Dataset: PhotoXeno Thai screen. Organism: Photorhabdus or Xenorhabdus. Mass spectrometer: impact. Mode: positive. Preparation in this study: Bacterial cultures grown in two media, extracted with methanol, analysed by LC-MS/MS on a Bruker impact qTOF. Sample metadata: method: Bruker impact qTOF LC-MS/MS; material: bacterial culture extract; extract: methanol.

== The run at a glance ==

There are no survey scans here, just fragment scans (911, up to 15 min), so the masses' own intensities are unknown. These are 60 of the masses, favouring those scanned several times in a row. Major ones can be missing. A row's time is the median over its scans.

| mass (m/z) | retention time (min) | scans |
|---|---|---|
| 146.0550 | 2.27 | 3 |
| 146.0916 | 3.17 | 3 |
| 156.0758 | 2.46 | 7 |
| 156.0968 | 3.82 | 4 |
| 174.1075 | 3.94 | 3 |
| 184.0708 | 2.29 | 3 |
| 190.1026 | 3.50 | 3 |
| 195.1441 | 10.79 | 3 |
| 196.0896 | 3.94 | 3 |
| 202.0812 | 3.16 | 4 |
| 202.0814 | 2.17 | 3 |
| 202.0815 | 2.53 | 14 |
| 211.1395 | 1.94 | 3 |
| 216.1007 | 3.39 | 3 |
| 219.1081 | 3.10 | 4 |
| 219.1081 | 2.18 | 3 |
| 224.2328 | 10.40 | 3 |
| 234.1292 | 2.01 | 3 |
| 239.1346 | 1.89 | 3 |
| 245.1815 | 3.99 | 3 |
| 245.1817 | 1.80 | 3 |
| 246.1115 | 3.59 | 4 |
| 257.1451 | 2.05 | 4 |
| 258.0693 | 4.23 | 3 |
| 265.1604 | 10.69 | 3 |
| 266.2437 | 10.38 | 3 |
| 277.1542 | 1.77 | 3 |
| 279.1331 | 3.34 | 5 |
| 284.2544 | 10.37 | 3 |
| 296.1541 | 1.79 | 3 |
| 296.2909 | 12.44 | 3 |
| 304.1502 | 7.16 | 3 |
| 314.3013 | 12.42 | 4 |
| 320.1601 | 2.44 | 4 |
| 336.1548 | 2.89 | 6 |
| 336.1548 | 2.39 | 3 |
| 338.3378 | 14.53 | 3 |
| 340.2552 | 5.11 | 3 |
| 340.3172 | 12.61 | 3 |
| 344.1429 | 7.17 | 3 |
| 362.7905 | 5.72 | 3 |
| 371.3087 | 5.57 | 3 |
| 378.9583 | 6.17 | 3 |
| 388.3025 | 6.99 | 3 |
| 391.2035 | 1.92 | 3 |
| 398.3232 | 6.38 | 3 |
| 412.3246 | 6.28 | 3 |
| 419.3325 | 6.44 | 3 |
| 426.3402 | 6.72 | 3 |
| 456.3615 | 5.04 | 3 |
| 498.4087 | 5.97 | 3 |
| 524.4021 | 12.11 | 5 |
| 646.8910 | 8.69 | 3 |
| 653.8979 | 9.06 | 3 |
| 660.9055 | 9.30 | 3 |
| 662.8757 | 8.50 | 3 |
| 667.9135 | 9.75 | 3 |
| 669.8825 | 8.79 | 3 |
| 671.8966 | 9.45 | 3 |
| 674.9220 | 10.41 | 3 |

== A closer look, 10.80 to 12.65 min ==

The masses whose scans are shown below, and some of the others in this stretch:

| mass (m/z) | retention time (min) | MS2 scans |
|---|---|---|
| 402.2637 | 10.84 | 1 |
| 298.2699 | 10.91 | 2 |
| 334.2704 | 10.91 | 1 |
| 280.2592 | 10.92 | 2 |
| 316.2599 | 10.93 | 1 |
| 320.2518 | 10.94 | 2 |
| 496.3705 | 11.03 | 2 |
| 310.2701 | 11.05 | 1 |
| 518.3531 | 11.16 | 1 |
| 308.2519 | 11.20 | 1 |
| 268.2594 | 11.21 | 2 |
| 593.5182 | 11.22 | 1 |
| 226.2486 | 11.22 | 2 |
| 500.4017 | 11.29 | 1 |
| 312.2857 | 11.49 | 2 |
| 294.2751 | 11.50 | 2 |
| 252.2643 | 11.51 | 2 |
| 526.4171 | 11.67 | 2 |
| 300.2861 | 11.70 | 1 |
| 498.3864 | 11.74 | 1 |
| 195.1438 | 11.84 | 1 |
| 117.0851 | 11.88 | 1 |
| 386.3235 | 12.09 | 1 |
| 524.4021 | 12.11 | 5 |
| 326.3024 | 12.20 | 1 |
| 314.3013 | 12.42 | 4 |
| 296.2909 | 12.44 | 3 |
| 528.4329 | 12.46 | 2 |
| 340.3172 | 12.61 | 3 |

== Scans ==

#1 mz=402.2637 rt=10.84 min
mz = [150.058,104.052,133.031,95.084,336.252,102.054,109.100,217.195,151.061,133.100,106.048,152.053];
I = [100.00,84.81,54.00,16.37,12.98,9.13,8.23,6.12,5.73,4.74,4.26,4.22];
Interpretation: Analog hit: 3-hydroxytetradecanoyl methionine | CCCCCCCCCCCC(O)CC(=O)NC(CCSC)C(=O)O | [M+H]+ | delta +26.0157 | +C2H2. (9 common, 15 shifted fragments) So [M+H]+ of C21H39NO4S. Most simply C2H2 more (two carbons and a double bond), position undetermined. The link is tentative.
Peak formulas, by exact mass:
- 95.084 = C7H11+
- 102.054 = C4H8NO2+
- 104.052 = C4H10NS+
- 109.100 = C8H13+
- 133.031 = C5H9O2S+
- 133.100 = C10H13+
- 150.058 = C5H12NO2S+

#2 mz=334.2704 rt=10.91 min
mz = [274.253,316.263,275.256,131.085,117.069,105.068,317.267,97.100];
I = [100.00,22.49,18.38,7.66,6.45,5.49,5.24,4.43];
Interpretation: Ion C21H36NO2+, likely [M+H]+ of C21H35NO2; structure open. (p = 0.98). Likely class: Benzene and substituted derivatives.
Peak formulas, by exact mass:
- 97.100 = C7H13+
- 105.068 = C8H9+
- 117.069 = C9H9+
- 131.085 = C10H11+
- 274.253 = C19H32N+ (loss of C2H4O2)
- 316.263 = C21H34NO+ (loss of H2O)

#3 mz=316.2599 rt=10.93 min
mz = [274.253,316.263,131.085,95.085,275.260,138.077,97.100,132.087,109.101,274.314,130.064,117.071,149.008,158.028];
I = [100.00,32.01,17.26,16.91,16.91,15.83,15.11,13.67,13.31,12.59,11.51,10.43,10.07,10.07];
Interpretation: Appears at about the same time as scan 2, and together they fit one molecule, C21H35NO2, as [M+H]+ there and [M+H-H2O]+ here. So this ion is probably C21H34NO+.
Peak formulas, by exact mass:
- 95.085 = C7H11+
- 97.100 = C7H13+
- 109.101 = C8H13+
- 117.071 = C9H9+
- 130.064 = C9H8N+
- 131.085 = C10H11+
- 274.253 = C19H32N+ (loss of C2H2O)
- 316.263 = precursor

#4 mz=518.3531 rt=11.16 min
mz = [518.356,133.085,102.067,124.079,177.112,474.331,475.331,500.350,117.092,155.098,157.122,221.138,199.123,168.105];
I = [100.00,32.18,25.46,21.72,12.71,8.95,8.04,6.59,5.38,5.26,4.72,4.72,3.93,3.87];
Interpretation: Ion C27H49N3NaO5+, likely [M+Na]+ of C27H49N3O5; structure open. (p = 0.92). Likely class: Carboxylic acids and derivatives. A better scan would help confirm this.
Peak formulas, by exact mass:
- 117.092 = C6H13O2+
- 157.122 = C9H17O2+
- 199.123 = C13H15N2+
- 518.356 = precursor

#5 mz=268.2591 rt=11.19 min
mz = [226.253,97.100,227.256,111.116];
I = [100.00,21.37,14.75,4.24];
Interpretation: Ion formula C17H34NO+; adduct and structure open. (p = 0.98).
Peak formulas, by exact mass:
- 97.100 = C7H13+
- 111.116 = C8H15+
- 226.253 = C15H32N+ (loss of C2H2O)
Structure candidates for C17H33NO [M+H]+, most likely first:
- CCCCC=CCCCCCCCCCNC(C)=O (in silico): 10%
- not listed: 90%

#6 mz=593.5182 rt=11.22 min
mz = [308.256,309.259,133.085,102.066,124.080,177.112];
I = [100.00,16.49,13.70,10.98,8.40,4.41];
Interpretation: Ranked ion formulas (unconfirmed): C36H69N2O4+ 0.15.

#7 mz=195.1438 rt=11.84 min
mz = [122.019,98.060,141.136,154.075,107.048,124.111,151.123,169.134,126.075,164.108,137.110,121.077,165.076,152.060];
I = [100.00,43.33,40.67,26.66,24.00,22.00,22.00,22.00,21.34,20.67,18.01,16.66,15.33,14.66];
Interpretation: By mass alone: 141.136 C8H17N2+.

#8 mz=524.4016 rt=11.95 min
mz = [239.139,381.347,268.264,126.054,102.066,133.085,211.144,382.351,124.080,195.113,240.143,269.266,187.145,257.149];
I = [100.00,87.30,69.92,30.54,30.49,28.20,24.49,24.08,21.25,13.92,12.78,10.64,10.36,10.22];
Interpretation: [M+H]+ of C29H53N3O5; a weak lead is Xefoampeptide E, CCCCCCCCC1CC(=O)NC(CC(C)C)C(=O)NC(CC(C)C)C(=O)NC(CC(C)C)C(=O)O1 or something close to it. A better scan would help confirm this. (p = 0.63).
Peak formulas, by exact mass:
- 102.066 = C3H8N3O+
- 126.054 = C6H8NO2+
- 195.113 = C10H15N2O2+
- 211.144 = C11H19N2O2+
- 257.149 = C12H21N2O4+
- 268.264 = C17H34NO+
Structure candidates for C29H53N3O5 [M+H]+, most likely first:
- Xefoampeptide E, CCCCCCCCC1CC(=O)NC(CC(C)C)C(=O)NC(CC(C)C)C(=O)NC(CC(C)C)C(=O)O1: 20%
- not listed: 80%

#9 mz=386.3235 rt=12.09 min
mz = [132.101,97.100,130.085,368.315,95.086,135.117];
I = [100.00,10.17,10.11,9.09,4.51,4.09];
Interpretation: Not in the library, but it fragments like 3-hydroxyhexadecanoyl glycine (CCCCCCCCCCCCCC(O)CC(=O)NCC(=O)O) offset by +56.0626 = +C4H8. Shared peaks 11, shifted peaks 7. Likely C22H43NO4, observed as [M+H]+. Reads as C4H8 more (longer chain). The scaffold is a hypothesis.
Peak formulas, by exact mass:
- 95.086 = C7H11+
- 97.100 = C7H13+
- 132.101 = C6H14NO2+
- 135.117 = C10H15+
- 368.315 = C22H42NO3+ (loss of H2O)

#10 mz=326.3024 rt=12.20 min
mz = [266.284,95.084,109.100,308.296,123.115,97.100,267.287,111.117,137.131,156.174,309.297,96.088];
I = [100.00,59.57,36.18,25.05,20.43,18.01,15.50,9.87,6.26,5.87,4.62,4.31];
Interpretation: Best ion formula, uncertain: C20H40NO2+. (p = 0.79).
Peak formulas, by exact mass:
- 95.084 = C7H11+
- 97.100 = C7H13+
- 109.100 = C8H13+
- 111.117 = C8H15+
- 123.115 = C9H15+
- 137.131 = C10H17+
- 156.174 = C10H22N+
- 266.284 = C18H36N+ (loss of C2H4O2)
- 308.296 = C20H38NO+ (loss of H2O)

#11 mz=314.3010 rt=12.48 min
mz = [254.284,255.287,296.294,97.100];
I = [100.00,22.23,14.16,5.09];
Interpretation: Ion C19H40NO2+, likely [M+H]+ of C19H39NO2; structure open. (p = 0.99).
Peak formulas, by exact mass:
- 97.100 = C7H13+
- 254.284 = C17H36N+ (loss of C2H4O2)
- 296.294 = C19H38NO+ (loss of H2O)
Structure candidates for C19H39NO2 [M+H]+, most likely first:
- CCCCCCCCCCCCCCC(O)C(C)NC(C)=O (in silico): 10%
- not listed: 90%

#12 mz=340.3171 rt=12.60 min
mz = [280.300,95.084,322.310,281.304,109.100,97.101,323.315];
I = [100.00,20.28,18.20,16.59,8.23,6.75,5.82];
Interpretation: Ion C21H42NO2+, likely [M+H]+ of C21H41NO2; structure open. (p = 0.97).
Peak formulas, by exact mass:
- 95.084 = C7H11+
- 97.101 = C7H13+
- 109.100 = C8H13+
- 280.300 = C19H38N+ (loss of C2H4O2)
- 322.310 = C21H40NO+ (loss of H2O)

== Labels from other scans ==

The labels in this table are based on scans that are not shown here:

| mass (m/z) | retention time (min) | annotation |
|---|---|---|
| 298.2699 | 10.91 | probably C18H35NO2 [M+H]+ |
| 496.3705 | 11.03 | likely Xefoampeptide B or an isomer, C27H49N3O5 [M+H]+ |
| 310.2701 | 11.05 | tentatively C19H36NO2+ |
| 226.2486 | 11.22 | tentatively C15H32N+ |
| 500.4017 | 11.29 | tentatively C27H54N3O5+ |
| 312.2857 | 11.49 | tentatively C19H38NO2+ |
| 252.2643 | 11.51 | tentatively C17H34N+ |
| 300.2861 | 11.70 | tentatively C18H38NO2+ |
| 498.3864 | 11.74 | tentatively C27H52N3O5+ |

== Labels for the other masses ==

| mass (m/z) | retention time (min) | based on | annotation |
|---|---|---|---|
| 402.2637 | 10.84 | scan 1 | probably C21H39NO4S [M+H]+ |
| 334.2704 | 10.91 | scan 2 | probably C21H35NO2 [M+H]+ |
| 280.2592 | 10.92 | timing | probably [M+H-H2O]+ of the molecule that gives 298.2699 (C18H35NO2) |
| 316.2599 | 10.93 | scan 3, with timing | probably [M+H-H2O]+ of the molecule that gives 334.2704 (C21H35NO2) |
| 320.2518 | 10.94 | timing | probably [M+Na]+ of the molecule that gives 298.2699 (C18H35NO2) |
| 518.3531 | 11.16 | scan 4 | probably C27H49N3O5 [M+Na]+ |
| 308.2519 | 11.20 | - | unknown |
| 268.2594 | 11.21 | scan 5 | C17H34NO+ |
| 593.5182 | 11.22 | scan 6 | unknown |
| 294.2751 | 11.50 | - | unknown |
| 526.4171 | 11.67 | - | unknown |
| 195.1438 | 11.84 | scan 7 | unknown |
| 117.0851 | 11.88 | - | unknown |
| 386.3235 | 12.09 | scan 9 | probably C22H43NO4 [M+H]+ |
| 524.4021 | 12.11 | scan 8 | tentatively Xefoampeptide E or an isomer, C29H53N3O5 [M+H]+ |
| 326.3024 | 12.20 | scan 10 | tentatively C20H40NO2+ |
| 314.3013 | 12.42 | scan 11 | probably C19H39NO2 [M+H]+ |
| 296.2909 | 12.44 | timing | probably [M+H-H2O]+ of the molecule that gives 314.3013 (C19H39NO2) |
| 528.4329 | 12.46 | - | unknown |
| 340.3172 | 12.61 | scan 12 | probably C21H41NO2 [M+H]+ |

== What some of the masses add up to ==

- At 10.91 min, 2 masses probably come from one molecule, C21H35NO2: 334.2704 [M+H]+ and 316.2599 [M+H-H2O]+.
- At 10.91 min, 3 masses probably come from one molecule, C18H35NO2: 298.2699 [M+H]+, 320.2518 [M+Na]+ and 280.2592 [M+H-H2O]+.
- At 12.42 min, 2 masses probably come from one molecule, C19H39NO2: 314.3013 [M+H]+ and 296.2909 [M+H-H2O]+.